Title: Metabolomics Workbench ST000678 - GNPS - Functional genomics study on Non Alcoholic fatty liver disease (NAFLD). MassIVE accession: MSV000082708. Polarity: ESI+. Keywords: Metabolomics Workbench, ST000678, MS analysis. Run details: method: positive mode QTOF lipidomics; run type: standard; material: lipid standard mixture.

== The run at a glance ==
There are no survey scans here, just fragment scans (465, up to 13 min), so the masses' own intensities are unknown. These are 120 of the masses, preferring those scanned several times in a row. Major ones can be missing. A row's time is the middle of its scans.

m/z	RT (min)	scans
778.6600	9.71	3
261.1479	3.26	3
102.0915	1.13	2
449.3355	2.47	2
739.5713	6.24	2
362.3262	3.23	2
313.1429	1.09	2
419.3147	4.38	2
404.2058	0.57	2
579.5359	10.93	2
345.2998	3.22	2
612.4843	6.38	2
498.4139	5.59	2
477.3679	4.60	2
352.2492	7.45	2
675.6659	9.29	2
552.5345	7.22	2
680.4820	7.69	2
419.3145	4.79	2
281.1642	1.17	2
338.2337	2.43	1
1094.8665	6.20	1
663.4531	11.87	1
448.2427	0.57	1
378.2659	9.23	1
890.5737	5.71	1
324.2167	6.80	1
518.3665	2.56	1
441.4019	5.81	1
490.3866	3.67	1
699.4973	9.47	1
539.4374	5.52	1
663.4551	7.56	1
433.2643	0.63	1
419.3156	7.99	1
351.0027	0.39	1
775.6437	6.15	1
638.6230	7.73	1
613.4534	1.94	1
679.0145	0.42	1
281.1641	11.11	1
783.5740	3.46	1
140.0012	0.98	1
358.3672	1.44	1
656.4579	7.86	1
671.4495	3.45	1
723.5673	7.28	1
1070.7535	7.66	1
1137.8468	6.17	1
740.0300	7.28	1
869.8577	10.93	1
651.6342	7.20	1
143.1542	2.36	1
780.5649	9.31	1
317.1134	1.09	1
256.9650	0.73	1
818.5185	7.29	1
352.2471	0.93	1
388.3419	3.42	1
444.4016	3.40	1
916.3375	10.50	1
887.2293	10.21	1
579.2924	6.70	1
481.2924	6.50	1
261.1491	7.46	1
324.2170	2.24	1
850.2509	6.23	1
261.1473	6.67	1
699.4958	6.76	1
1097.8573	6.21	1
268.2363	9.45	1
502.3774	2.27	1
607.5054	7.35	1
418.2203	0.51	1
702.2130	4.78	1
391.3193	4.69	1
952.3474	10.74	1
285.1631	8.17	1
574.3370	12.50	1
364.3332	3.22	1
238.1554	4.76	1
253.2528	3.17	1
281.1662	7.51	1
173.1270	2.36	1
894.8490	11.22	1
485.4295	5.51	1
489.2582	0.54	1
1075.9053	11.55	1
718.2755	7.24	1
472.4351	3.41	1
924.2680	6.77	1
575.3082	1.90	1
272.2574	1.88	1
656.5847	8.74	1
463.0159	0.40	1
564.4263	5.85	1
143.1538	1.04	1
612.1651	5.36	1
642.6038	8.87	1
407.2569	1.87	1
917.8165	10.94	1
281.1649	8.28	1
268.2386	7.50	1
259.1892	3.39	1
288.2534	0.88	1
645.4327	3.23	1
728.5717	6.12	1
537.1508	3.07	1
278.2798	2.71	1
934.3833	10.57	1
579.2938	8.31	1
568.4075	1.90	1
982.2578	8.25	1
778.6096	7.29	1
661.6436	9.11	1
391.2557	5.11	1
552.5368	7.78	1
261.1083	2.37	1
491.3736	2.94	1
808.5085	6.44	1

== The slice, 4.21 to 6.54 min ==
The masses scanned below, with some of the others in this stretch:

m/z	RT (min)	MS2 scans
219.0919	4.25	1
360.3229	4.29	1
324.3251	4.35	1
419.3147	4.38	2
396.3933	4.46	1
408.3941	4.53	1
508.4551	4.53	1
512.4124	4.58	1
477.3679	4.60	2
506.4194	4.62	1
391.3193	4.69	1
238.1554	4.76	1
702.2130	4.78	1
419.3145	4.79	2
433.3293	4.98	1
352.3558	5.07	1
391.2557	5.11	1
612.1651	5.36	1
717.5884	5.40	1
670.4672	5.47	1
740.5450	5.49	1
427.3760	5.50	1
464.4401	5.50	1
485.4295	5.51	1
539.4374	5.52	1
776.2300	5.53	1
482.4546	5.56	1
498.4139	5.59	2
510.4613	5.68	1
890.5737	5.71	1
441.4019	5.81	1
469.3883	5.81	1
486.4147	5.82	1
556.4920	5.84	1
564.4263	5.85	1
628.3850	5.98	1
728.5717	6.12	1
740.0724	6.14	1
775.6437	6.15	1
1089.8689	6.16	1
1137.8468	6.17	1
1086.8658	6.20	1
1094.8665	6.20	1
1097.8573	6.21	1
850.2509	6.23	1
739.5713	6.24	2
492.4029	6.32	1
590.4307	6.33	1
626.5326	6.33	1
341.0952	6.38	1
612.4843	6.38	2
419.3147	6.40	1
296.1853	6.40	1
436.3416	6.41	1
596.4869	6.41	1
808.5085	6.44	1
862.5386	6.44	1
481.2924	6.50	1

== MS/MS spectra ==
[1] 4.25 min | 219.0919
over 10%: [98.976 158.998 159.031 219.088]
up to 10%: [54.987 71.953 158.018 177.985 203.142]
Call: Likely metal adduct ion. Estimated probability 0.71.

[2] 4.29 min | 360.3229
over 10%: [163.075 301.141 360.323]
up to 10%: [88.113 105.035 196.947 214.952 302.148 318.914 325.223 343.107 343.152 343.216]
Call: The ion is C22H43NNaO+. This ion alone may not settle the call.

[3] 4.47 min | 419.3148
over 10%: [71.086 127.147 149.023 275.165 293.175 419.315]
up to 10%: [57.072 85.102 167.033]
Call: Likely Diisononyl phthalate, CC(C)CCCCCCOC(=O)c1ccccc1C(=O)OCCCCCCC(C)C or a close isomer (C26H42O4, [M+H]+). Estimated probability 0.76. Class: Benzene and substituted derivatives.
Peaks:
- 71.086 C5H11+
- 85.102 C6H13+
- 127.147 C9H19+
- 149.023 C8H5O3+
- 167.033 C8H7O4+
- 275.165 C17H23O3+
- 293.175 C17H25O4+
- 419.315 precursor

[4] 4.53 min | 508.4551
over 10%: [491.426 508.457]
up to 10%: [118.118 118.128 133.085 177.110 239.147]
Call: The ion is C28H62NO6+. This scan alone may not settle the call.

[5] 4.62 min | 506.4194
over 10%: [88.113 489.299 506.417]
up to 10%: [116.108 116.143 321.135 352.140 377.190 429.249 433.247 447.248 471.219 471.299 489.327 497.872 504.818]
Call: Low-mass fragments fit 116.143 C7H18N+, 88.113 C5H14N+. No formula scored well. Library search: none.

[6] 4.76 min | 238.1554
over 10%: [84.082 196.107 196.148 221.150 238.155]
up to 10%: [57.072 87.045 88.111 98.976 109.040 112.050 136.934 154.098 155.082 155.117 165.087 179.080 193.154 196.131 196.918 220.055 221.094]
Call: Low-mass fragments fit 88.111 C5H14N+, 87.045 C4H7O2+, 84.082 C5H10N+. No formula scored well. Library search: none.

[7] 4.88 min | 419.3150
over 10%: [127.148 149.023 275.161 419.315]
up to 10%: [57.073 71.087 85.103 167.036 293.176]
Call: Likely Diisononyl phthalate, CC(C)CCCCCCOC(=O)c1ccccc1C(=O)OCCCCCCC(C)C or a close isomer (C26H42O4, [M+H]+). Estimated probability 0.76.
Peaks:
- 85.103 C6H13+
- 127.148 C9H19+
- 149.023 C8H5O3+
- 293.176 C17H25O4+
- 419.315 precursor

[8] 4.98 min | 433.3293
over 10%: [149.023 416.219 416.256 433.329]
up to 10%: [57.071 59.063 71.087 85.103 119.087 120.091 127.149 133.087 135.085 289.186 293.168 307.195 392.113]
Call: The ion is C27H45O4+. This scan alone may not settle the call.

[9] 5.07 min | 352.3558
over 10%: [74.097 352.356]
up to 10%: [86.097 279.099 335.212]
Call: Ion formula probably C23H46NO+. Estimated probability 0.51.
Peaks:
- 74.097 C4H12N+
- 86.097 C5H12N+
- 352.356 precursor

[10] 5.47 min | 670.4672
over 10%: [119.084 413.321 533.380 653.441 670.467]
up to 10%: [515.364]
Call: Likely formula C40H60O7 ([M+NH4]+, ion C40H64NO7+). Estimated probability 0.79.
Peaks:
- 119.084 C9H11+
- 533.380 C32H53O6+
- 653.441 C40H61O7+
- 670.467 precursor

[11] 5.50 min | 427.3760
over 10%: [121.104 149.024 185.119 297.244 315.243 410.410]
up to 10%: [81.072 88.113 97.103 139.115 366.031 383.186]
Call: Ion formula probably C26H51O4+. This scan alone may not settle the call. Some main peaks are unassigned, so the spectrum may be mixed.

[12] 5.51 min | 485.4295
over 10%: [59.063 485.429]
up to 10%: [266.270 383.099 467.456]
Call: Ion formula probably C28H57N2O4+. This ion alone may not settle the call.

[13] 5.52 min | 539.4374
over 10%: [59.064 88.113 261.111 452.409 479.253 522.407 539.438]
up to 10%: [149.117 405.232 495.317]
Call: Ion formula probably C31H59N2O5+. This ion alone may not settle the call.

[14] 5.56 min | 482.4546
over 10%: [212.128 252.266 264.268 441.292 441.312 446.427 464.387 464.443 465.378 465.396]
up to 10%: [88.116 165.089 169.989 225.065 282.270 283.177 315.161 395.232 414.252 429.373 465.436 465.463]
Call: Ion formula probably C30H60NO3+. This scan alone may not settle the call. Estimated probability 0.61.
Peaks:
- 252.266 C17H34N+
- 264.268 C18H34N+
- 464.443 C30H58NO2+

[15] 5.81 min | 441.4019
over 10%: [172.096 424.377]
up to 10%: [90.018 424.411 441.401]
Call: Mass differences fit NH3 to 424.377. Candidate ion formulas, none certain: C26H53N2O3+, score 0.72. If right, neutral C26H52N2O3, [M+H]+. If C26H53N2O3+: peaks explained: 424.377 C26H50NO3+, 172.096 C8H14NO3+. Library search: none.

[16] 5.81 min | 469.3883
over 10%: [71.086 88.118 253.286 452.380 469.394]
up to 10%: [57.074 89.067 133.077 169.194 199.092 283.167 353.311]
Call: The ion is C28H53O5+. This ion alone may not settle the call.

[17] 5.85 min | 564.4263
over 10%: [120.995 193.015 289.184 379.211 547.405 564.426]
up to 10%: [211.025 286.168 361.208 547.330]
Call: Tentatively Propanoic acid, 3,3'-sulfonylbis-, didodecyl ester, CCCCCCCCCCCCOC(=O)CCS(=O)(=O)CCC(=O)OCCCCCCCCCCCC or a related isomer (C30H58O6S, [M+NH4]+). Estimated probability 0.60.
Peaks:
- 120.995 C3H5O3S+
- 289.184 C15H29O3S+
- 379.211 C18H35O6S+
- 547.405 C30H59O6S+
- 564.426 precursor

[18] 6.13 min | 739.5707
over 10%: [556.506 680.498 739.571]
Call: Likely formula C40H81N2O6P ([M+Na]+, ion C40H81N2NaO6P+). Estimated probability 0.89. Class: Sphingolipids.
Peaks:
- 680.498 C37H72NNaO6P+
- 739.571 precursor

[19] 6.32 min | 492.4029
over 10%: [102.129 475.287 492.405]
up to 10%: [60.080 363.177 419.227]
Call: Low-mass fragments fit 102.129 C6H16N+. Candidate ion formulas, none certain: C30H54NO4+, score 0.33. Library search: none.

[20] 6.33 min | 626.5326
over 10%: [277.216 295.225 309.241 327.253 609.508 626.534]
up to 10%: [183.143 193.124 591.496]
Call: Ion formula probably C37H72NO6+.
Peaks:
- 277.216 C18H29O2+
- 295.225 C18H31O3+
- 309.241 C19H33O3+
- 327.253 C19H35O4+
- 591.496 C37H67O5+
- 609.508 C37H69O6+
- 626.534 precursor

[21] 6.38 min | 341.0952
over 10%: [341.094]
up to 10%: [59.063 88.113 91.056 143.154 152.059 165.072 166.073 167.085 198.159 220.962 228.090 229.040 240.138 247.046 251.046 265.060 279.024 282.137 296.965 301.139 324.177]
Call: Likely formula C19H17O4P ([M+H]+, ion C19H18O4P+).

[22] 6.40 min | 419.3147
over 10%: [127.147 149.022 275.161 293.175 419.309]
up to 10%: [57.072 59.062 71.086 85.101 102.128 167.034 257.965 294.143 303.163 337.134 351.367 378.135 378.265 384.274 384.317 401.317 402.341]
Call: Candidate ion formulas, none certain: C26H43O4+, score 0.60. If C26H43O4+: fragments: 293.175 C17H25O4+, 167.034 C8H7O4+, 149.022 C8H5O3+, 127.147 C9H19+, 85.101 C6H13+, 71.086 C5H11+. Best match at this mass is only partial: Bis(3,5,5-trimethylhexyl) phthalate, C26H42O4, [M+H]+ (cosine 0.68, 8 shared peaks).

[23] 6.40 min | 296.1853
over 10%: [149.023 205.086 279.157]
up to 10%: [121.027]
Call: Likely Dibutyl phthalate, CCCCOC(=O)c1ccccc1C(=O)OCCCC or a close isomer (C16H22O4, [M+NH4]+). Estimated probability 0.90. Class: Benzene and substituted derivatives.
Peaks:
- 149.023 C8H5O3+
- 279.157 C16H23O4+
Possible structures for C16H22O4 [M+NH4]+ (probability):
- 0.45 Dibutyl phthalate, CCCCOC(=O)c1ccccc1C(=O)OCCCC
- 0.03 Diisobutyl phthalate, CC(C)COC(=O)c1ccccc1C(=O)OCC(C)C
- 0.52 something else

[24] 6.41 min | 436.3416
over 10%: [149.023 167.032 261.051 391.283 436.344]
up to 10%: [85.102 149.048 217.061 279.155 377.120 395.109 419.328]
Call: Likely formula C26H42O4 ([M+NH4]+, ion C26H46NO4+). Estimated probability 0.85. Class: Benzene and substituted derivatives. This scan alone may not settle the call.
Peaks:
- 85.102 C6H13+
- 149.023 C8H5O3+
- 391.283 C24H39O4+
- 436.344 precursor

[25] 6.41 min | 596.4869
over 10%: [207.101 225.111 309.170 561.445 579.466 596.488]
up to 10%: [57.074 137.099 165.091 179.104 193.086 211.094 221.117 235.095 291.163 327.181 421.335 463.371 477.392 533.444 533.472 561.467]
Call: Ion formula probably C35H66NO6+. Estimated probability 0.66.
Peaks:
- 165.091 C10H13O2+
- 193.086 C11H13O3+
- 207.101 C12H15O3+
- 225.111 C12H17O4+
- 309.170 C17H25O5+
- 477.392 C30H53O4+
- 579.466 C35H63O6+
- 596.488 precursor

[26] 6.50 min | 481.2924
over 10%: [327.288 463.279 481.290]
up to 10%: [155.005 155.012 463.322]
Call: A weak lead: LPG 17:0, C23H47O9P, [M+H-H2O]+. Estimated probability 0.59.
Peaks:
- 327.288 C20H39O3+
- 463.279 C23H44O7P+
- 481.290 precursor

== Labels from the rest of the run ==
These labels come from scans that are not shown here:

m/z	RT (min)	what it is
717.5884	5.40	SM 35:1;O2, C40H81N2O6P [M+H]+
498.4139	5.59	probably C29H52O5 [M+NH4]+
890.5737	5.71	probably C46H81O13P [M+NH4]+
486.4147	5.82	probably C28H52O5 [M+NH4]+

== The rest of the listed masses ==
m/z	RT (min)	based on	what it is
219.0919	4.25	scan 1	probably a metal adduct ion
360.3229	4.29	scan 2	probably C22H43NNaO+
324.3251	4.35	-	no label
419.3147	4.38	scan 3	likely Diisononyl phthalate or an isomer, C26H42O4 [M+H]+, usually a lab contaminant
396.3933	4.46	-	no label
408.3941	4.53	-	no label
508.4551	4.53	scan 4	probably C28H62NO6+
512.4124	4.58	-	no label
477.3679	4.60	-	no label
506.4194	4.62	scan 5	no label
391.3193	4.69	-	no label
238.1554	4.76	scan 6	no label
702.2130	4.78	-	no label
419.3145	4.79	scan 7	likely Diisononyl phthalate or an isomer, C26H42O4 [M+H]+, usually a lab contaminant
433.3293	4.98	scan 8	probably C27H45O4+
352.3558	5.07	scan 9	tentatively C23H46NO+
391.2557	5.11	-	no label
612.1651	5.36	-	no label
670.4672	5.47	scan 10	probably C40H60O7 [M+NH4]+
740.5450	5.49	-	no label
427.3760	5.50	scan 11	tentatively C26H51O4+ (the spectrum may be mixed)
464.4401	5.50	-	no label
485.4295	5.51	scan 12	tentatively C28H57N2O4+
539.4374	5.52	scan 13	tentatively C31H59N2O5+
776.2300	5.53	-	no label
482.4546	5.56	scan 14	tentatively C30H60NO3+
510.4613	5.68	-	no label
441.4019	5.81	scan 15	no label
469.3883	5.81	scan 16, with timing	probably [M+H]+ of the molecule that gives 486.4147 (C28H52O5)
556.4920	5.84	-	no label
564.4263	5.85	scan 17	tentatively Propanoic acid, 3,3'-sulfonylbis-, didodecyl ester or an isomer, C30H58O6S [M+NH4]+, usually a lab contaminant
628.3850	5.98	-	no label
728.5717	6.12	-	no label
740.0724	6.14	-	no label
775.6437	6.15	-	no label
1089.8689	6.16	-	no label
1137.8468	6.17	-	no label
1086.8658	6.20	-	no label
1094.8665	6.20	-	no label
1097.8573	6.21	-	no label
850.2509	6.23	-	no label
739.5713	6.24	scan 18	probably C40H81N2O6P [M+Na]+
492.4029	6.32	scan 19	no label
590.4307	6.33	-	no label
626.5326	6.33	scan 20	tentatively C37H72NO6+
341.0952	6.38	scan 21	probably C19H17O4P [M+H]+
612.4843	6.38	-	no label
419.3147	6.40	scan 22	no label
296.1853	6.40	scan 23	likely Dibutyl phthalate or an isomer, C16H22O4 [M+NH4]+, usually a lab contaminant
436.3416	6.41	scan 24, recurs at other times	probably C26H42O4 [M+NH4]+ (perhaps background, or a peak's tail)
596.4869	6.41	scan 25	tentatively C35H66NO6+
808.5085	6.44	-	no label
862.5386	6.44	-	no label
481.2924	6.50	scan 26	tentatively LPG 17:0, C23H47O9P [M+H-H2O]+

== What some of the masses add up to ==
- At 5.82 min, 2 masses probably come from one molecule, C28H52O5: 486.4147 [M+NH4]+ and 469.3883 [M+H]+.